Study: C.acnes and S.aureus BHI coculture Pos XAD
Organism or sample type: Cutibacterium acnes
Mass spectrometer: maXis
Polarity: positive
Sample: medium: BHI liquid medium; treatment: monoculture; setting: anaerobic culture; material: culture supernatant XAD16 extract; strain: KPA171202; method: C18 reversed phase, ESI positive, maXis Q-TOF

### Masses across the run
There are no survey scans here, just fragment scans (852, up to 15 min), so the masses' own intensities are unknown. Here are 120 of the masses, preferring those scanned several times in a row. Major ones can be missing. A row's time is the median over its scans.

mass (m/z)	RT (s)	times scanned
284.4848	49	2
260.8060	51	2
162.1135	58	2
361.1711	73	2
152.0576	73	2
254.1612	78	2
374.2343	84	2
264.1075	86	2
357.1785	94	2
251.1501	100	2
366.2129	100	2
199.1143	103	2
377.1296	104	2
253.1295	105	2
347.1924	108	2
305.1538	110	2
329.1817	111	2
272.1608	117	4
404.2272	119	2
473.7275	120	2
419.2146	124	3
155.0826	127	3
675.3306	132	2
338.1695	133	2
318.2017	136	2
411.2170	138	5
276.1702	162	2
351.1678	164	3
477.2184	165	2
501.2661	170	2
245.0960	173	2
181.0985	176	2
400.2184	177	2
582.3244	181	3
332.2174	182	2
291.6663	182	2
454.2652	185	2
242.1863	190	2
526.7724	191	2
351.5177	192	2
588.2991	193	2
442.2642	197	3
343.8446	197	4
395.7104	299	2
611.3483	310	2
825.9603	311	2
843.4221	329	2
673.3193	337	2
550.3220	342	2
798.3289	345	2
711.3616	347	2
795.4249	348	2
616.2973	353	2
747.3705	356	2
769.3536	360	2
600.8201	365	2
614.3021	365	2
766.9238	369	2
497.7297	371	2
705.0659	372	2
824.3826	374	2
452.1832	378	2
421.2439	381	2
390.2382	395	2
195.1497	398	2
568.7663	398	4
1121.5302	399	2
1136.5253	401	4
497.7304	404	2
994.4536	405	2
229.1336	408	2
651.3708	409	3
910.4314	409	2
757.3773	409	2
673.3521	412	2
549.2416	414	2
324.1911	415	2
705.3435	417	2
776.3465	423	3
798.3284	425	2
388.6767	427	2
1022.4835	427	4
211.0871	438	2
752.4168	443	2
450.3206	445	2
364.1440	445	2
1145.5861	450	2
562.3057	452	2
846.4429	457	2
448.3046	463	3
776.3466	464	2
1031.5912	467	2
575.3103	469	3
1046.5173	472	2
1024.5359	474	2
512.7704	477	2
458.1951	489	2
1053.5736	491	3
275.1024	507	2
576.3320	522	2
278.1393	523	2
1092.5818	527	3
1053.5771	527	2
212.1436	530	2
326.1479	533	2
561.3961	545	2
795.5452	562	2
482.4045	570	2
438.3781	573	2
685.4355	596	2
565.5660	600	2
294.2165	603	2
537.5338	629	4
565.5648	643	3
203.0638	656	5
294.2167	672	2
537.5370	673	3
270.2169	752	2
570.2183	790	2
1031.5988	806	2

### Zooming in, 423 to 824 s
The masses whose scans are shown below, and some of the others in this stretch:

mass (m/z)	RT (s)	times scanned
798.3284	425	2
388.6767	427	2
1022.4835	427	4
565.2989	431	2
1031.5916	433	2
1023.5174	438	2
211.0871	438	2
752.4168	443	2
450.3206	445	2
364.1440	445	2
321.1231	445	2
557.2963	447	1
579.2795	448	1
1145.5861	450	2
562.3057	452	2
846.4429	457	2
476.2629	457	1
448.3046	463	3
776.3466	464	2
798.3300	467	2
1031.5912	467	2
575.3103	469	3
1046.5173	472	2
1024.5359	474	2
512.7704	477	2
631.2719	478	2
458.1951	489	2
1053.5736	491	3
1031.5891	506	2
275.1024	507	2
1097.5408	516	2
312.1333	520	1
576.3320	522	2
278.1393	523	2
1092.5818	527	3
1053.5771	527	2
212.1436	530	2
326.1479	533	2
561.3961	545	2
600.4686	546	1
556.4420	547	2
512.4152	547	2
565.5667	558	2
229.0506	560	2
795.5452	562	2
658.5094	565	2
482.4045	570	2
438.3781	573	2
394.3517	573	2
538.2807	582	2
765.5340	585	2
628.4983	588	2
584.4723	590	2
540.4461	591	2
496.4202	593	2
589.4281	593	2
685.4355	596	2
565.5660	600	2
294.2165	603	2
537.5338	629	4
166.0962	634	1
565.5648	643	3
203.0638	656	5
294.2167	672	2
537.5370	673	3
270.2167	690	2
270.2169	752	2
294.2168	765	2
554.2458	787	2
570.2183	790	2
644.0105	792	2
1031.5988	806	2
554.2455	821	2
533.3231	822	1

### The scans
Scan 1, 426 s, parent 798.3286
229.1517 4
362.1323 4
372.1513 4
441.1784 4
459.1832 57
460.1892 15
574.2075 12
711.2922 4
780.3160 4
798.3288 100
C35H49N7NaO13+; most likely C35H49N7O13 as [M+Na]+. No structure assigned. Estimated probability 0.88. Class: Polypeptides. Another ion of the same compound would help confirm this.

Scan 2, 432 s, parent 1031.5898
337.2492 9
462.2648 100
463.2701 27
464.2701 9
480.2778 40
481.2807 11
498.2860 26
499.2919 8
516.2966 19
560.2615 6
The ion is C52H91N2O14S2+. Estimated probability 1.00. Class: Steroids and steroid derivatives.
Peaks:
337.2492 C19H33N2O3+
462.2648 C29H36NO4+

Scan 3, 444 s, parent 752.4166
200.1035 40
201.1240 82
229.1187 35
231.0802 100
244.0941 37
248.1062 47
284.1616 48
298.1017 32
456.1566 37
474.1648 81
Unknown.

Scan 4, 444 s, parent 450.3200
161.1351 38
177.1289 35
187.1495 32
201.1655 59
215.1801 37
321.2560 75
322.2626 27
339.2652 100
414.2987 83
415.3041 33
The ion is C26H44NO5+. A better scan would help confirm this.

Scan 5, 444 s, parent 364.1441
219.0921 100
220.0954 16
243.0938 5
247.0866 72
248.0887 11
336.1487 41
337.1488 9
Unknown.

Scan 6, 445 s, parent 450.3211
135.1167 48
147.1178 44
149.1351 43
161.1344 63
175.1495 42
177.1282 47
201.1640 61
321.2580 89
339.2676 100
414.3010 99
The ion is C26H44NO5+. Estimated probability 1.00. Class: Steroids and steroid derivatives.
Peaks:
135.1167 C10H15+
147.1178 C11H15+
175.1495 C13H19+
177.1282 C12H17O+
201.1640 C15H21+
321.2580 C24H33+
414.3010 C26H40NO3+

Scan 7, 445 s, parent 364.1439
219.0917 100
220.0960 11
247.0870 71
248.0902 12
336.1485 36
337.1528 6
No confident match or formula.

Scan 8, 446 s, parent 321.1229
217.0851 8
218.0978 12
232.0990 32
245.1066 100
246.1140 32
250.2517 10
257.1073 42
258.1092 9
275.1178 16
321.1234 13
C19H17N2O3+; most likely C19H16N2O3 as [M+H]+. No structure assigned.

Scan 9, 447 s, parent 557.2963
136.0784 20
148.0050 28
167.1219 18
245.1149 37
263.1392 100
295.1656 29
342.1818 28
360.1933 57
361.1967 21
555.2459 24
Best ion formula, uncertain: C29H41N4O7+. Estimated probability 0.55.
Peaks:
245.1149 C10H17N2O5+
263.1392 C14H19N2O3+
295.1656 C15H23N2O4+
342.1818 C19H24N3O3+
360.1933 C19H26N3O4+

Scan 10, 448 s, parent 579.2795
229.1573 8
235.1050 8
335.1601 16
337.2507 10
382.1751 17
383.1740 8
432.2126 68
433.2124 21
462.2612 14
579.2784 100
Best ion formula, uncertain: C29H40N4NaO7+. Another ion of the same compound would help confirm this. Estimated probability 0.63.
Peaks:
229.1573 C14H22NaO+
382.1751 C19H25N3NaO4+
579.2784 C29H40N4NaO7+ (precursor)

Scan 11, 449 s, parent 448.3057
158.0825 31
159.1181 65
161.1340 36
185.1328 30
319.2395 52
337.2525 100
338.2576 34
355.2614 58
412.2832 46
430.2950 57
C26H42NO5+; most likely C26H41NO5 as [M+H]+. No structure assigned.

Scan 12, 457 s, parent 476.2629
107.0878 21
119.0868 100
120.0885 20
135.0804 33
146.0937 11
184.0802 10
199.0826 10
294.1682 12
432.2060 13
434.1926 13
Best ion formula, uncertain: C26H38NO7+. A better scan would help confirm this. Estimated probability 0.84.
Peaks:
119.0868 C9H11+
135.0804 C9H11O+
199.0826 C6H15O7+

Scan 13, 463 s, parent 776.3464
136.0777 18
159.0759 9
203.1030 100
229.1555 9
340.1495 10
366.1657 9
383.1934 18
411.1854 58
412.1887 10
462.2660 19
C35H50N7O13+; most likely C35H49N7O13 as [M+H]+. No structure assigned. Estimated probability 0.86. Class: Polypeptides.
Peaks:
203.1030 C8H15N2O4+
229.1555 C11H21N2O3+

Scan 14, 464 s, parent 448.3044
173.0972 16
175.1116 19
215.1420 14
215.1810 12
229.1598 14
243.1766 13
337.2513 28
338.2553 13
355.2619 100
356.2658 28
Best ion formula, uncertain: C26H42NO5+. Another ion of the same compound would help confirm this.

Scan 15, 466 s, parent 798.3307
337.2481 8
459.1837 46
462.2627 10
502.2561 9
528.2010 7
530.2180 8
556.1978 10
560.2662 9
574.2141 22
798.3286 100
Comes out with scan 13, and together they fit one molecule, C35H49N7O13, as [M+H]+ there and [M+Na]+ here. The ion is then C35H49N7NaO13+.

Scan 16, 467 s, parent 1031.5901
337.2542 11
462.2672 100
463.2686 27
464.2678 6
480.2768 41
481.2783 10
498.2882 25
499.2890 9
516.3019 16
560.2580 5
The ion is C52H91N2O14S2+. Estimated probability 1.00. Class: Steroids and steroid derivatives.

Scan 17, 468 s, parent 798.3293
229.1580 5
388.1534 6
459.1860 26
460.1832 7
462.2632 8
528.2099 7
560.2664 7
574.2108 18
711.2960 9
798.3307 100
Comes out with scan 13, and the two masses fit one molecule, C35H49N7O13, as [M+H]+ there and [M+Na]+ here. So this ion is probably C35H49N7NaO13+.
Peaks:
711.2960 C32H44N6NaO11+
798.3307 C35H49N7NaO13+ (precursor)

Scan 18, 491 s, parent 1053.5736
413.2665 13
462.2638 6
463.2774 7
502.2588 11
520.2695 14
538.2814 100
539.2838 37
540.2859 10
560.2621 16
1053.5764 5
The ion is C52H90N2NaO14S2+. Much of the strong signal is not assigned to this ion.

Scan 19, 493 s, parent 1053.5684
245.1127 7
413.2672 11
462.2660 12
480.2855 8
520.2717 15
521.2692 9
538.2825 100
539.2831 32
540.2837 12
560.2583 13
The ion is C52H90N2NaO14S2+. Much of the strong signal is not assigned to this ion.

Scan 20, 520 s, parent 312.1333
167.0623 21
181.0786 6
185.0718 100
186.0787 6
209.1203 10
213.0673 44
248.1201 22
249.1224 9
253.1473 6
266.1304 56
C17H18N3O3+; most likely C17H17N3O3 as [M+H]+. No structure assigned. Estimated probability 0.95.
Structure candidates for C17H17N3O3 [M+H]+, most likely first:
CC(C)C(NC(=O)c1cc2c(cn1)[nH]c1ccccc12)C(=O)O (31%)
CC(C)C(NC(=O)c1nccc2c1[nH]c1ccccc12)C(=O)O (in silico) (9%)
not listed (60%)
Peaks:
185.0718 C11H9N2O+
213.0673 C12H9N2O2+
248.1201 C16H14N3+
266.1304 C16H16N3O+

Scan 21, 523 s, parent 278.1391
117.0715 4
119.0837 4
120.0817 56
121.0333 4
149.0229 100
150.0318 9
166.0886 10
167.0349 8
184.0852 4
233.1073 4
C15H20NO4+; most likely C15H19NO4 as [M+H]+. No structure assigned. Estimated probability 0.74. Class: Carboxylic acids and derivatives. A better scan would help confirm this.
Peaks:
120.0817 C8H10N+
149.0229 C8H5O3+
167.0349 C8H7O4+

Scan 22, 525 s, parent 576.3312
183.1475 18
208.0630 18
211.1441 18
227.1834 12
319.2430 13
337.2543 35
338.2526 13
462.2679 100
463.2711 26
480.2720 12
No confident match or formula.

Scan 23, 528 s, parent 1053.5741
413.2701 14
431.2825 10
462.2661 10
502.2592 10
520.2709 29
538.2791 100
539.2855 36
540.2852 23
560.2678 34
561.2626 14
The ion is C52H90N2NaO14S2+. Much of the strong signal is not assigned to this ion.

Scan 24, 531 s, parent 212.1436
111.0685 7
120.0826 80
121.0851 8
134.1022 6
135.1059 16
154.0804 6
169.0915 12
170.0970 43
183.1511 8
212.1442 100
The ion is C15H18N+. A better scan would help confirm this.

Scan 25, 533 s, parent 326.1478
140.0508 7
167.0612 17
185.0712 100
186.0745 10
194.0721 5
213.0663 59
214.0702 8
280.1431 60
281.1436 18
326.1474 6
C18H20N3O3+; most likely C18H19N3O3 as [M+H]+. No structure assigned. A better scan would help confirm this. Estimated probability 0.77.
Structure candidates for C18H19N3O3 [M+H]+, most likely first:
CCC(C)C(NC(=O)c1cc2c(cn1)[nH]c1ccccc12)C(=O)O (8%)
CCC(C)C(NC(=O)c1nccc2c1[nH]c1ccccc12)C(=O)O (in silico) (7%)
CC(C)CC(NC(=O)c1cc2c(cn1)[nH]c1ccccc12)C(=O)O (3%)
not listed (82%)
Peaks:
140.0508 C10H6N+
167.0612 C11H7N2+
185.0712 C11H9N2O+
194.0721 C12H8N3+
213.0663 C12H9N2O2+
326.1474 C18H20N3O3+ (precursor)

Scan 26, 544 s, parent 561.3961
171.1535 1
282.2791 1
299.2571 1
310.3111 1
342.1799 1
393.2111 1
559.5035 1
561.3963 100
Best ion formula, uncertain: C28H58NaO9+. A better scan would help confirm this.

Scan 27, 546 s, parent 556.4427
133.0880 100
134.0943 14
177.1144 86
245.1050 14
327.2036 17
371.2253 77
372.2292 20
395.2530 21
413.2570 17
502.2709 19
Best ion formula, uncertain: C28H62NO9+. A better scan would help confirm this.

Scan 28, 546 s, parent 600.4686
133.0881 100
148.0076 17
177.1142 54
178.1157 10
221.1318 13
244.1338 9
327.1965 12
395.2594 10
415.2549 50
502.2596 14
The ion is C30H66NO10+. Estimated probability 1.00. Class: Organooxygen compounds.
Peaks:
244.1338 C15H18NO2+
415.2549 C18H39O10+

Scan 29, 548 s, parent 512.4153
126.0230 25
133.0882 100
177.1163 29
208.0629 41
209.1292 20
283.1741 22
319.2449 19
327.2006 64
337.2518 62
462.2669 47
Best ion formula, uncertain: C26H58NO8+. A better scan would help confirm this.

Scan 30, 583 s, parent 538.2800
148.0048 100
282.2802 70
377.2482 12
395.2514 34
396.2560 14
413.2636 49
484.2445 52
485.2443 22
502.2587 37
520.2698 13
C26H45NNaO7S+; most likely C26H45NO7S as [M+Na]+. No structure assigned. Estimated probability 0.96. Class: Steroids and steroid derivatives.
Structure candidates for C26H45NO7S [M+Na]+, most likely first:
CC(CCC(=O)NCCS(=O)(=O)O)C1CCC2C3(O)CCC4CC(O)CCC4(C)C3CC(O)C12C (21%)
CC(CCC(=O)NCCS(=O)(=O)O)C1CCC2C3C(O)CC4CC(O)CCC4(C)C3(O)CCC12C (8%)
CC(CCC(=O)NCCS(=O)(=O)O)C1CCC2C3C(O)CC4CC(O)CCC4(C)C3C(O)CC12C (8%)
CC(CCC(=O)NCCS(=O)(=O)O)C1CCC2C3CC(O)C4CC(O)CCC4(C)C3CC(O)C12C (6%)
not listed (57%)
Peaks:
148.0048 C2H7NNaO3S+
282.2802 C18H36NO+
395.2514 C22H37NO3S+•
520.2698 C26H43NNaO6S+

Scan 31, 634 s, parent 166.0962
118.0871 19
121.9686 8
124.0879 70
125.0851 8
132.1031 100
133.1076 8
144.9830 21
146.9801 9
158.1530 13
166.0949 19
Small ions: 118.0871 C5H12NO2+.

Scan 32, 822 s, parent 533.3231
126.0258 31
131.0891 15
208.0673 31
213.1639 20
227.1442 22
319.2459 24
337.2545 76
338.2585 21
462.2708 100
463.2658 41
[M+NH4]+ of C26H45NO7S. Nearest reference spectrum Taurocholic acid, OC1CCC2(C)C(C1)CC(O)C1C2CC(O)C2(C)C(C(C)CCC(=O)NCCS(=O)(=O)O)CCC12; the fit is partial, so an isomer is as likely. Belongs to Steroids and steroid derivatives.
Peaks:
126.0258 C5H6N2S+•
208.0673 C10H12N2OS+•
213.1639 C16H21+
227.1442 C16H19O+
319.2459 C21H35S+
462.2708 C26H40NO4S+
463.2658 C25H39N2O4S+

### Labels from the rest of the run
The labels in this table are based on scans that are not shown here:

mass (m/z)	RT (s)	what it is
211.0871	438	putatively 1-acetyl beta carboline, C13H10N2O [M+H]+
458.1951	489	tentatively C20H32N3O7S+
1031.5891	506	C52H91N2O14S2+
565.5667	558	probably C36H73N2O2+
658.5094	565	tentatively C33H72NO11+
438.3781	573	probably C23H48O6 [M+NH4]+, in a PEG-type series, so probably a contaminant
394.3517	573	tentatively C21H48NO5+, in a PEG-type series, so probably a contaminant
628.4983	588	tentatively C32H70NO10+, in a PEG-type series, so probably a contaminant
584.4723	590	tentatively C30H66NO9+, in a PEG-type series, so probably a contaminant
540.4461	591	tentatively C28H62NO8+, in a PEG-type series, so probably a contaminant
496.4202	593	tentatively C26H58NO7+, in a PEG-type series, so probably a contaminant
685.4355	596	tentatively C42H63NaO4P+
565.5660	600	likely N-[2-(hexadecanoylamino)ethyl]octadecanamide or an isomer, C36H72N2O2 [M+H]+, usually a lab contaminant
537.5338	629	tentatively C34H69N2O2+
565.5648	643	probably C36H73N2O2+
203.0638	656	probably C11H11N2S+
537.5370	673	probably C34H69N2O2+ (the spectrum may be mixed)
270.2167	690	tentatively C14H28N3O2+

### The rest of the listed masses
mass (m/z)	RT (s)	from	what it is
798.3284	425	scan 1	probably C35H49N7O13 [M+Na]+
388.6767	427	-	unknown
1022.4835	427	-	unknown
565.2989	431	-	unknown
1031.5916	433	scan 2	C52H91N2O14S2+
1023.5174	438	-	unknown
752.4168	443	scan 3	unknown
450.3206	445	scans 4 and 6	probably C26H44NO5+
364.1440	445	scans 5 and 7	unknown
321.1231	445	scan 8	probably C19H16N2O3 [M+H]+
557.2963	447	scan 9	tentatively C29H41N4O7+
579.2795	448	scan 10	tentatively C29H40N4NaO7+
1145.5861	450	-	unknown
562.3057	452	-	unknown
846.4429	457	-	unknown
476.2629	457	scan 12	tentatively C26H38NO7+
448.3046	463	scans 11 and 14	probably C26H41NO5 [M+H]+
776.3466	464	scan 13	probably C35H49N7O13 [M+H]+
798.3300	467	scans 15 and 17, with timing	probably [M+Na]+ of the molecule that gives 776.3466 (C35H49N7O13)
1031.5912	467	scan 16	C52H91N2O14S2+
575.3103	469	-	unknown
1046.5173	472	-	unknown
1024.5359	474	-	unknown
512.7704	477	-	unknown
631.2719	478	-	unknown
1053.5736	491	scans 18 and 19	probably C52H90N2NaO14S2+ (the spectrum may be mixed)
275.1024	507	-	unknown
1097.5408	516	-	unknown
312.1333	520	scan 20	probably C17H17N3O3 [M+H]+
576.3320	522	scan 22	unknown
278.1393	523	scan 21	probably C15H19NO4 [M+H]+
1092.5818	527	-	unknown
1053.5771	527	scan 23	probably C52H90N2NaO14S2+ (the spectrum may be mixed)
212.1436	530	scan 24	probably C15H18N+
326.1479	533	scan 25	probably C18H19N3O3 [M+H]+
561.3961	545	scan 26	tentatively C28H58NaO9+
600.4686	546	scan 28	C30H66NO10+
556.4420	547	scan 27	tentatively C28H62NO9+
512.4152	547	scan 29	tentatively C26H58NO8+
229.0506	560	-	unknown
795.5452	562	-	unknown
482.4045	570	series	probably an ethoxylated polymer, in a series 44.026 Da apart in neutral mass
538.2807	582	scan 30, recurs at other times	probably C26H45NO7S [M+Na]+ (perhaps background, or a peak's tail)
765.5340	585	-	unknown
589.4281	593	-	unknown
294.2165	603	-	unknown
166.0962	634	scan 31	unknown
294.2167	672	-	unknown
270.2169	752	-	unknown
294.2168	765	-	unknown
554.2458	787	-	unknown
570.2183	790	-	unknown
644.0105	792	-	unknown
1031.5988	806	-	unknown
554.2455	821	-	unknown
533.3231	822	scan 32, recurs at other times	tentatively Taurocholic acid or an isomer, C26H45NO7S [M+NH4]+ (perhaps background, or a peak's tail)

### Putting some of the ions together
- At 464 s, 2 masses probably come from one molecule, C35H49N7O13: 776.3466 [M+H]+ and 798.3300 [M+Na]+.